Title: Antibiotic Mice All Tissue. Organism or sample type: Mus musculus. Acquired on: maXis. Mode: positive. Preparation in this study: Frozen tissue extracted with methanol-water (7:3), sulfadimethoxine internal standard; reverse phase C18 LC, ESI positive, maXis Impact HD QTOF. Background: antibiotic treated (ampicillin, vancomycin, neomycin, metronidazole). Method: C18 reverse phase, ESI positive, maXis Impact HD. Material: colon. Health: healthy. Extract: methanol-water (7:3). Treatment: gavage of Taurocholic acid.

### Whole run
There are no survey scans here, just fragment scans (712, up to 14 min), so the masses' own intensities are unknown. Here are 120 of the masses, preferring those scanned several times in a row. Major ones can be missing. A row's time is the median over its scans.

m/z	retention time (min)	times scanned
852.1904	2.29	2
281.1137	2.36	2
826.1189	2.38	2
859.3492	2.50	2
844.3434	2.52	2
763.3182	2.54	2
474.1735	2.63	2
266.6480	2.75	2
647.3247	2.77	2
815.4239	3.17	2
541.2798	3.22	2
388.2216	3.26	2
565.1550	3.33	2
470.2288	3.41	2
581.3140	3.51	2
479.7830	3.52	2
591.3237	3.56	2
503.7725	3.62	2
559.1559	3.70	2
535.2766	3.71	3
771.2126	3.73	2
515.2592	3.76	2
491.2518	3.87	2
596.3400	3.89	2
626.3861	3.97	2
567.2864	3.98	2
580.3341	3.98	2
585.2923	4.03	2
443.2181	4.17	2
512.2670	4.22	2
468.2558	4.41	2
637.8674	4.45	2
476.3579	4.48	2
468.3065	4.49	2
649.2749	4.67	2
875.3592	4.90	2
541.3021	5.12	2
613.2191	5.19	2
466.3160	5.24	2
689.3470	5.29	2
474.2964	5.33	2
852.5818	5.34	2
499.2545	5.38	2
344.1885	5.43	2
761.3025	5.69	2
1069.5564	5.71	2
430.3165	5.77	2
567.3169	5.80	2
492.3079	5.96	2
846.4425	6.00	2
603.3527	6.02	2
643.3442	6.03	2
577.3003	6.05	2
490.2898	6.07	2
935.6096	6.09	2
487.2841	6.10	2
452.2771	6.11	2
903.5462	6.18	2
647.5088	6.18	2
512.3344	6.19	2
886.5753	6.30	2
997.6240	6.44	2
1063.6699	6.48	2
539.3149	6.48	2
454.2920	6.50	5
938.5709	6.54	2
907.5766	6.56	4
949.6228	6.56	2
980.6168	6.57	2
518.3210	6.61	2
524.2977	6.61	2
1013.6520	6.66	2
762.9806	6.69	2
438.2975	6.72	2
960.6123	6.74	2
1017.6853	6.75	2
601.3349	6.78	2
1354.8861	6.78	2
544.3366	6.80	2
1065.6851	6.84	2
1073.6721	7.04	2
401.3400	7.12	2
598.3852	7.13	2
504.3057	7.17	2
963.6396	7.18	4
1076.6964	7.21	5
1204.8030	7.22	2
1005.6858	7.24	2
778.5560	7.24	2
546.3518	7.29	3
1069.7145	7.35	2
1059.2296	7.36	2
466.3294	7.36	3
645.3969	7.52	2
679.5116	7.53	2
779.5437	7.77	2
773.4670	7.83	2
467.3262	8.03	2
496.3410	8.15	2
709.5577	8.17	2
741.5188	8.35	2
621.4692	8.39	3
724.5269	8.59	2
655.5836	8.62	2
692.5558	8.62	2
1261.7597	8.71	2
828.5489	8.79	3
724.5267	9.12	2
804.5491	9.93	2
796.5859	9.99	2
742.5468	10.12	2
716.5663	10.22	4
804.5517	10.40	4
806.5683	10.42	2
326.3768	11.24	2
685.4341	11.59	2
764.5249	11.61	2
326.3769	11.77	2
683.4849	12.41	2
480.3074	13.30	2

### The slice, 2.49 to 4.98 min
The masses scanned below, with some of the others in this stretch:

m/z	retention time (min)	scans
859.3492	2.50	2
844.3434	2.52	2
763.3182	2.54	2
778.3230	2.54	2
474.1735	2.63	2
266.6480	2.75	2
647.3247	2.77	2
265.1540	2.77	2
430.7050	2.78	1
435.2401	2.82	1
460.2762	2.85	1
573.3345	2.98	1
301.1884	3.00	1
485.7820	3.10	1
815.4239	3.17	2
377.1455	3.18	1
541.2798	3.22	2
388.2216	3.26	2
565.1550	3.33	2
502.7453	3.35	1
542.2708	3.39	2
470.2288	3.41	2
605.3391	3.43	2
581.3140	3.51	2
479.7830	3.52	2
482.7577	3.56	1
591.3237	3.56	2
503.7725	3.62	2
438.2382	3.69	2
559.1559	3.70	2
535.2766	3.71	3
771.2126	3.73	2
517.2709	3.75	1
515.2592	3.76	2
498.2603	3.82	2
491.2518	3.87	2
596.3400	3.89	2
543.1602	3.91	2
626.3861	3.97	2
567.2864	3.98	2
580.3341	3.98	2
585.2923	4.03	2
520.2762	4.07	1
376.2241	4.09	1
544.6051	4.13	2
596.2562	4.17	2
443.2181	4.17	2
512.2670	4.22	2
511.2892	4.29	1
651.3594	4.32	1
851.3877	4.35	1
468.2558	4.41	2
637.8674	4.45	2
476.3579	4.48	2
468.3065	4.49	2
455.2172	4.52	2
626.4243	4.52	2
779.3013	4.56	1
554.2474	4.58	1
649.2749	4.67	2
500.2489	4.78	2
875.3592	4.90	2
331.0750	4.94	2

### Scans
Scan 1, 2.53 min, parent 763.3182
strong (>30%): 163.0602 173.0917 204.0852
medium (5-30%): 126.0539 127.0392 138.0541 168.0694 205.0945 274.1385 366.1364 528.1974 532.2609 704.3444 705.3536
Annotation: By mass alone: 173.0917 C7H13N2O3+, 127.0392 C6H7O3+.

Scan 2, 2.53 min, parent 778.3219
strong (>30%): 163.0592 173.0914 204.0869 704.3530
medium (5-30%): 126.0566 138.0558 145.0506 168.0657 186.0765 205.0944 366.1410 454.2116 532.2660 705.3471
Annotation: By mass alone: 173.0914 C7H13N2O3+, 168.0657 C8H10NO3+.

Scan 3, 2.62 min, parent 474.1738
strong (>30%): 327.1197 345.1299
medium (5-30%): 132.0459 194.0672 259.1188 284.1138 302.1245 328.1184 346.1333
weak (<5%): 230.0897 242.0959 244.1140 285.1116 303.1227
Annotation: Likely Folinic acid, Nc1nc(=O)c2c([nH]1)NCC(CNc1ccc(C(=O)NC(CCC(=O)O)C(=O)O)cc1)N2C=O (C20H23N7O7, [M+H]+). Estimated probability 0.74. Likely class: Carboxylic acids and derivatives.
Peak formulas, by exact mass: 194.0672 C7H8N5O2+ (*C1CNc2[nH]c(N)nc(=O)c2N1C=O); 259.1188 C13H15N4O2+; 345.1299 C15H17N6O4+
Ranked candidates for C20H23N7O7 [M+H]+: Folinic acid, Nc1nc(=O)c2c([nH]1)NCC(CNc1ccc(C(=O)NC(CCC(=O)O)C(=O)O)cc1)N2C=O 74%; CN1C(=O)c2nc(N)nc(=O)n2CC1CNc1ccc(C(=O)NC(CCC(=O)O)C(=O)O)cc1 5%; 10-Formyltetrahydrofolate, Nc1nc2c(c(=O)[nH]1)NC(CN(C=O)c1ccc(C(=O)NC(CCC(=O)O)C(=O)O)cc1)CN2 3%; other 18%

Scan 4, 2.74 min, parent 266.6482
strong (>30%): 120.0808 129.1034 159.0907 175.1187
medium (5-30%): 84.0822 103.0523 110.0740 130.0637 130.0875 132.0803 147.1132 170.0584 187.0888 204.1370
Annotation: Unassigned.

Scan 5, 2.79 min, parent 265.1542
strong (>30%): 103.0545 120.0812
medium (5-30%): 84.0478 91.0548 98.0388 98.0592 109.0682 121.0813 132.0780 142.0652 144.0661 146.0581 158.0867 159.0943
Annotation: Tentatively Phenylalanylvaline, CC(C)C(NC(=O)C(N)Cc1ccccc1)C(=O)O or a related isomer (C14H20N2O3, [M+H]+). Estimated probability 0.61. Likely class: Carboxylic acids and derivatives.
Peak formulas, by exact mass: 91.0548 C7H7+; 98.0592 C5H8NO+; 103.0545 C8H7+; 120.0812 C8H10N+; 142.0652 C10H8N+; 144.0661 C6H10NO3+

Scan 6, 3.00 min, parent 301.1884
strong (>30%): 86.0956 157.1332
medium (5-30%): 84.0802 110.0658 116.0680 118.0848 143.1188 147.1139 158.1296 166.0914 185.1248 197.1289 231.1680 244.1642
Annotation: Tentative composition C16H26N2NaO2+. Estimated probability 0.66.
Peak formulas, by exact mass: 84.0802 C5H10N+; 86.0956 C5H12N+; 143.1188 C7H15N2O+; 157.1332 C8H17N2O+; 197.1289 C10H17N2O2+
Ranked candidates for C16H26N2O2 [M+Na]+: Dimethocaine, CCN(CC)CC(C)(C)COC(=O)c1ccc(N)cc1 11%; other 89%

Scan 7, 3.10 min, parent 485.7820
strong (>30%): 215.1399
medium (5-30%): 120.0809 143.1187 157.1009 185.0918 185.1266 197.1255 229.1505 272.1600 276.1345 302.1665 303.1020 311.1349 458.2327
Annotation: By mass alone: 157.1009 C12H13+, 120.0809 C8H10N+.

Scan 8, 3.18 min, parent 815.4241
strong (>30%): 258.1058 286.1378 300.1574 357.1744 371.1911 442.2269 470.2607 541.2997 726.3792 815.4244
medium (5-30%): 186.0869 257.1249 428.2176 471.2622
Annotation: Tentative composition C34H59N10O13+. Estimated probability 0.69.
Peak formulas, by exact mass: 186.0869 C7H12N3O3+; 300.1574 C14H18N7O+; 726.3792 C31H52N9O11+ (C3H7NO2 lost); 815.4244 precursor

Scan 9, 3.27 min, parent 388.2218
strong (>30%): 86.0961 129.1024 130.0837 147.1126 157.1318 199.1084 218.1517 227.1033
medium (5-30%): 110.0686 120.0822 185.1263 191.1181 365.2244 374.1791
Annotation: By mass alone: 147.1126 C6H15N2O2+, 129.1024 C6H13N2O+, 86.0961 C5H12N+.

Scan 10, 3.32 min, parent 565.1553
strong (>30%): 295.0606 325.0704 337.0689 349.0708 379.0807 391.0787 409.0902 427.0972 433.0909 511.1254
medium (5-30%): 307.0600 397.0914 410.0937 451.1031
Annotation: Ion formula C26H29O14+; adduct and structure open.

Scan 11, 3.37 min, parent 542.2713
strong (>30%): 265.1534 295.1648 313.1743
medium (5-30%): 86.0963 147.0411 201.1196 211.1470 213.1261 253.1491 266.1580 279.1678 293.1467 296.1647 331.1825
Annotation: Likely formula C25H39N3O10 ([M+H]+, ion C25H40N3O10+). A better scan would help confirm this. Estimated probability 0.88.
Peak formulas, by exact mass: 86.0963 C5H12N+; 211.1470 C16H19+; 213.1261 C13H15N3+•; 265.1534 C14H21N2O3+; 295.1648 C15H23N2O4+; 296.1647 C19H22NO2+; 313.1743 C15H25N2O5+
Ranked candidates for C25H39N3O10 [M+H]+: CC(C)CC(NC(=O)C(NCC(=O)C(O)C(O)C(O)CO)C(C)O)C(=O)NC(Cc1ccccc1)C(=O)O (in silico) 15%; other 85%

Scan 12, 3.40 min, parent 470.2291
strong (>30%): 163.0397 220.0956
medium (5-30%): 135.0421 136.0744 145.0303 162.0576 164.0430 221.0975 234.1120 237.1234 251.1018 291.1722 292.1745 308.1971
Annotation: [M+H]+ of C25H31N3O6; probably Di-caffeoyl-spermidine, O=C(C=Cc1ccc(O)c(O)c1)NCCCCNCCCNC(=O)C=Cc1ccc(O)c(O)c1 or a near isomer. A better scan would help confirm this. Estimated probability 0.71.
Peak formulas, by exact mass: 163.0397 C9H7O3+; 234.1120 C13H16NO3+; 237.1234 C12H17N2O3+; 251.1018 C12H15N2O4+; 291.1722 C19H21N3+•; 308.1971 C16H26N3O3+
Ranked candidates for C25H31N3O6 [M+H]+: Di-caffeoyl-spermidine, O=C(C=Cc1ccc(O)c(O)c1)NCCCCNCCCNC(=O)C=Cc1ccc(O)c(O)c1 22%; NCCCCNCCCN(C(=O)C=Cc1ccc(O)c(O)c1)C(=O)C=Cc1ccc(O)c(O)c1 4%; NCCCCN(CCCNC(=O)C=Cc1ccc(O)c(O)c1)C(=O)C=Cc1ccc(O)c(O)c1 3%; other 71%

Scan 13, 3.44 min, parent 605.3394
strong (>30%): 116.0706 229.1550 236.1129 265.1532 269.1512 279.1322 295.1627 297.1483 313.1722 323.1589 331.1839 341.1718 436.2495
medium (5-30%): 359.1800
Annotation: Likely formula C27H48N4O11 ([M+H]+, ion C27H49N4O11+). Estimated probability 0.88. Likely class: Carboxylic acids and derivatives.
Peak formulas, by exact mass: 116.0706 C5H10NO2+; 229.1550 C11H21N2O3+; 236.1129 C9H18NO6+; 269.1512 C16H19N3O+•; 297.1483 C19H21O3+; 313.1722 C10H25N4O7+; 323.1589 C16H23N2O5+; 341.1718 C16H25N2O6+; 359.1800 C16H27N2O7+

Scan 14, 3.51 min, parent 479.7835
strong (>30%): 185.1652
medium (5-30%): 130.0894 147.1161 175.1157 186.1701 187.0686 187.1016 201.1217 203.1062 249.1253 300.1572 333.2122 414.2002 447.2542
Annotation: By mass alone: 147.1161 C11H15+.

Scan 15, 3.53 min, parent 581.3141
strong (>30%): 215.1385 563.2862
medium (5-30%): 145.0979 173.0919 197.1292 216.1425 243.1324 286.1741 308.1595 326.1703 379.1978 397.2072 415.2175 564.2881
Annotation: By mass alone: 173.0919 C7H13N2O3+.

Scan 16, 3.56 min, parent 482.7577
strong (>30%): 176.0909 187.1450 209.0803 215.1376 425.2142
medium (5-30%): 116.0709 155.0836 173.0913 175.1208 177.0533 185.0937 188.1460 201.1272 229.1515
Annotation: By mass alone: 173.0913 C7H13N2O3+, 116.0709 C5H10NO2+.

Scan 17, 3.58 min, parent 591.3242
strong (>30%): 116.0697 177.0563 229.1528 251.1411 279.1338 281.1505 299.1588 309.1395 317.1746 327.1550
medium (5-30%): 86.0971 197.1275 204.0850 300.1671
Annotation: Tentative composition C26H47N4O11+. A better scan would help confirm this. Estimated probability 0.73.
Peak formulas, by exact mass: 86.0971 C5H12N+; 116.0697 C5H10NO2+; 177.0563 C13H7N+•; 197.1275 C10H17N2O2+; 251.1411 C16H17N3+•; 279.1338 C14H19N2O4+; 281.1505 C14H21N2O4+; 299.1588 C14H23N2O5+; 300.1671 C14H24N2O5+•; 327.1550 C15H23N2O6+

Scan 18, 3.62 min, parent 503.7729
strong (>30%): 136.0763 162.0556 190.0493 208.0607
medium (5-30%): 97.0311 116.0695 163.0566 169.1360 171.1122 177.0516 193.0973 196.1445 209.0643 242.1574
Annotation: By mass alone: 136.0763 C8H10NO+.

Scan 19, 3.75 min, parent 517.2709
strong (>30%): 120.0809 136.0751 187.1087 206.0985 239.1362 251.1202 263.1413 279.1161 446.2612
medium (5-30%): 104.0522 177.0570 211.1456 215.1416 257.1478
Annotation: By mass alone: 120.0809 C8H10N+.

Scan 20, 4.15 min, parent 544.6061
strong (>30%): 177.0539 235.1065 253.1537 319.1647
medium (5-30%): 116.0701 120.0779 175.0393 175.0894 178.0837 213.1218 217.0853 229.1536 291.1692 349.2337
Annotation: By mass alone: 116.0701 C5H10NO2+.

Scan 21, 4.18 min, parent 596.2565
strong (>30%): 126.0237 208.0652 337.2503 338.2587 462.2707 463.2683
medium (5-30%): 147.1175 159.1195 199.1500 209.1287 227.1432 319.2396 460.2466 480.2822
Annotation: Tentative composition C26H46NO10S2+. A better scan would help confirm this.

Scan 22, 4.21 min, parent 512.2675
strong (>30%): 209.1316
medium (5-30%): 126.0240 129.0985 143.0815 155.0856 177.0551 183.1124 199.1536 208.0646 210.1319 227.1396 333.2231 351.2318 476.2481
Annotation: Likely formula C26H41NO7S ([M+H]+, ion C26H42NO7S+). Estimated probability 0.73. Likely class: Steroids and steroid derivatives.
Peak formulas, by exact mass: 155.0856 C12H11+; 177.0551 C10H9O3+; 208.0646 C7H14NO4S+; 209.1316 C16H17+; 210.1319 C12H20NS+; 333.2231 C21H33OS+; 351.2318 C24H31O2+; 476.2481 C26H38NO5S+ (2 H2O lost)
Ranked candidates for C26H41NO7S [M+H]+: CC(CCC(=O)NCCS(=O)(=O)O)C1CCC2C3C(O)CC4=CC(=O)CCC4(C)C3CC(O)C12C (in silico) 11%; other 89%

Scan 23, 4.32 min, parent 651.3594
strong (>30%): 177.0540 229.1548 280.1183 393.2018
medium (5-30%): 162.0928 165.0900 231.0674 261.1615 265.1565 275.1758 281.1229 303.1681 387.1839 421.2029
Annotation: Likely formula C32H50N4O10 ([M+H]+, ion C32H51N4O10+). A better scan would help confirm this. Estimated probability 0.84.
Peak formulas, by exact mass: 165.0900 C10H13O2+; 177.0540 C10H9O3+; 229.1548 C11H21N2O3+; 265.1565 C17H19N3+•; 275.1758 C16H23N2O2+; 280.1183 C14H18NO5+; 393.2018 C20H29N2O6+
Ranked candidates for C32H50N4O10 [M+H]+: CC(C)CC(NC(=O)C(Cc1ccccc1)NCC(=O)C(O)C(O)C(O)CO)C(=O)NC(CC(C)C)C(=O)N1CCCC1C(=O)O (in silico) 14%; other 86%

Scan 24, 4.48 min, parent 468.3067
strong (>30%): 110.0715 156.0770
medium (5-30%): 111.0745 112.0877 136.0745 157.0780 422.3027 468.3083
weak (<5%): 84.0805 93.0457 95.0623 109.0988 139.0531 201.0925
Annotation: Likely formula C24H41N3O6 ([M+H]+, ion C24H42N3O6+). A better scan would help confirm this. Estimated probability 0.75.
Peak formulas, by exact mass: 110.0715 C5H8N3+; 112.0877 C5H10N3+; 156.0770 C6H10N3O2+; 422.3027 C23H40N3O4+ (CH2O2 lost); 468.3083 precursor
Ranked candidates for C24H41N3O6 [M+H]+: CCCCCCCCC1OOC(CCCCCCCC(=O)NC(Cc2cnc[nH]2)C(=O)O)O1 (in silico) 11%; other 89%

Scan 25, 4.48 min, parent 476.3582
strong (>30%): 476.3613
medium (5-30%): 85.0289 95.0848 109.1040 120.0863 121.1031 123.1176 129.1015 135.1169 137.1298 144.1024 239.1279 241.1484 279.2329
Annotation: By mass alone: 144.1024 C7H14NO2+, 135.1169 C10H15+, 95.0848 C7H11+, 85.0289 C4H5O2+.

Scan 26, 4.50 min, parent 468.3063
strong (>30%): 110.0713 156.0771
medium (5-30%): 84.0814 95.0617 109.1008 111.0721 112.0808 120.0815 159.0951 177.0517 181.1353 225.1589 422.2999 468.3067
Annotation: Likely formula C24H41N3O6 ([M+H]+, ion C24H42N3O6+). Estimated probability 0.80. Likely class: Carboxylic acids and derivatives.
Peak formulas, by exact mass: 84.0814 C5H10N+; 109.1008 C8H13+; 110.0713 C5H8N3+; 120.0815 C8H10N+; 156.0771 C6H10N3O2+; 225.1589 C12H21N2O2+; 422.2999 C23H40N3O4+ (CH2O2 lost); 468.3067 precursor
Ranked candidates for C24H41N3O6 [M+H]+: CCCCCCCCC1OOC(CCCCCCCC(=O)NC(Cc2cnc[nH]2)C(=O)O)O1 (in silico) 20%; other 80%

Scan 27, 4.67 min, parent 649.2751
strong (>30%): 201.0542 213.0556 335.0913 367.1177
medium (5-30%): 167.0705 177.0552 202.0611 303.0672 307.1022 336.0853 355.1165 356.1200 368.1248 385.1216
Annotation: Likely formula C35H40N2O10 ([M+H]+, ion C35H41N2O10+). Estimated probability 0.83.
Peak formulas, by exact mass: 167.0705 C9H11O3+; 177.0552 C10H9O3+; 201.0542 C12H9O3+; 307.1022 C12H19O9+; 335.0913 C20H15O5+; 336.0853 C19H14NO5+; 355.1165 C20H19O6+; 367.1177 C21H19O6+; 368.1248 C21H20O6+•
Ranked candidates for C35H40N2O10 [M+H]+: COc1cc(C=CC(=O)NCCCCNC(=O)C=Cc2cc(OC)c3c(c2)C(CO)C(c2cc(OC)c(O)c(OC)c2)O3)ccc1O (in silico) 10%; other 90%

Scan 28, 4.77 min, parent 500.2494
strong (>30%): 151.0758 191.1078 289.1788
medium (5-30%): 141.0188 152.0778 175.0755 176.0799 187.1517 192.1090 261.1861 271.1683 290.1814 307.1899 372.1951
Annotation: Likely formula C24H34O10 ([M+NH4]+, ion C24H38NO10+). A better scan would help confirm this. Estimated probability 0.85.
Peak formulas, by exact mass: 141.0188 C6H5O4+; 151.0758 C9H11O2+; 175.0755 C11H11O2+; 271.1683 C18H23O2+; 289.1788 C18H25O3+; 307.1899 C18H27O4+

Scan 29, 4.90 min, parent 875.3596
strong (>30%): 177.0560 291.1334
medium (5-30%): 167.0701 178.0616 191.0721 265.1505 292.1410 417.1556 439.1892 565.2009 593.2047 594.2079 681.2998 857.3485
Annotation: Tentative composition C46H55N2O15+. Estimated probability 0.53.
Peak formulas, by exact mass: 167.0701 C9H11O3+; 291.1334 C15H19N2O4+; 292.1410 C15H20N2O4+•; 417.1556 C22H25O8+; 439.1892 C29H27O4+; 565.2009 C26H33N2O12+; 593.2047 C35H31NO8+•; 681.2998 C36H45N2O11+; 857.3485 C46H53N2O14+ (H2O lost)

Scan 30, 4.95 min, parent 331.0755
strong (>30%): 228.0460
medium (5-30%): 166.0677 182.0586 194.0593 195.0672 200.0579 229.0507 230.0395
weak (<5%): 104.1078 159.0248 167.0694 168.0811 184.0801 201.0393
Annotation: Tentative composition C16H15N2O4S+. Estimated probability 0.64.
Peak formulas, by exact mass: 168.0811 C12H10N+; 194.0593 C13H8NO+; 228.0460 C10H12O4S+•

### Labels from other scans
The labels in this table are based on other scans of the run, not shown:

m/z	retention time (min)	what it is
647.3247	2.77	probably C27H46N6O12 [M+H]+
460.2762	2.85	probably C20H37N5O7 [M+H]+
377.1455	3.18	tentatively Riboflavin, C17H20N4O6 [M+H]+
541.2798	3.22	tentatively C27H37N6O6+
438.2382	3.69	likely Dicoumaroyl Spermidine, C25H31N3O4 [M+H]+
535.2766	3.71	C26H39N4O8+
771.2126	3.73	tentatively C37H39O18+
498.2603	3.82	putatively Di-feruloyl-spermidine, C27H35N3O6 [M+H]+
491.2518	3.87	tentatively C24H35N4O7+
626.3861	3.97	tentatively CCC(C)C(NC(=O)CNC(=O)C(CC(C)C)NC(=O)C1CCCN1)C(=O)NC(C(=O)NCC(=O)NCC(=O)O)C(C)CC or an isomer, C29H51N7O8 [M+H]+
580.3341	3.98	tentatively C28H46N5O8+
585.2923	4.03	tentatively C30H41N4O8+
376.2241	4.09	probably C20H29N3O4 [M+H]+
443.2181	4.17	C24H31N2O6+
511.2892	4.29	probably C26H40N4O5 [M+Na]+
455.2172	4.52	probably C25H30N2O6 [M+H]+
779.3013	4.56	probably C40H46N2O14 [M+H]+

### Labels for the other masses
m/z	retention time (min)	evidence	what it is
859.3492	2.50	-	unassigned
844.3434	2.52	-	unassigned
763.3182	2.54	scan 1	unassigned
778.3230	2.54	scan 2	unassigned
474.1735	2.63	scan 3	likely Folinic acid, C20H23N7O7 [M+H]+
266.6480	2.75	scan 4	unassigned
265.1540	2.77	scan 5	tentatively Phenylalanylvaline or an isomer, C14H20N2O3 [M+H]+
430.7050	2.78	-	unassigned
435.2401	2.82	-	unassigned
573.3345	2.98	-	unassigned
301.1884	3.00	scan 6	tentatively C16H26N2NaO2+
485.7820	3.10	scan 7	unassigned
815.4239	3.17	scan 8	tentatively C34H59N10O13+
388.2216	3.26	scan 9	unassigned
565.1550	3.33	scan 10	probably C26H29O14+
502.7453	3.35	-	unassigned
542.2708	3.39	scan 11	probably C25H39N3O10 [M+H]+
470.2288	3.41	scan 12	likely Di-caffeoyl-spermidine or an isomer, C25H31N3O6 [M+H]+
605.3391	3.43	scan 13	probably C27H48N4O11 [M+H]+
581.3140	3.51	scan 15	unassigned
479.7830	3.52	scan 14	unassigned
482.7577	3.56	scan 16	unassigned
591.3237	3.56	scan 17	tentatively C26H47N4O11+
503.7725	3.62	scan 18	unassigned
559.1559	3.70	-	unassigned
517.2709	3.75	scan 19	unassigned
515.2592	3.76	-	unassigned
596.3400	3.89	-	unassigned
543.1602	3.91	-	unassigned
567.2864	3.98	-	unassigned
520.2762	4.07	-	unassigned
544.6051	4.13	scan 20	unassigned
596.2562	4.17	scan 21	tentatively C26H46NO10S2+
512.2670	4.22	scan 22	probably C26H41NO7S [M+H]+
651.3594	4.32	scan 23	probably C32H50N4O10 [M+H]+
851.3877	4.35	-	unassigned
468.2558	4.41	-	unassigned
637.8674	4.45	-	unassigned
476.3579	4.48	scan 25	unassigned
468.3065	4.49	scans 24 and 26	probably C24H41N3O6 [M+H]+
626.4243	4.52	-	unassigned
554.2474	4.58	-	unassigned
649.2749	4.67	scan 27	probably C35H40N2O10 [M+H]+
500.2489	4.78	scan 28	probably C24H34O10 [M+NH4]+
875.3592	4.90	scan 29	tentatively C46H55N2O15+
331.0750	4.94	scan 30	tentatively C16H15N2O4S+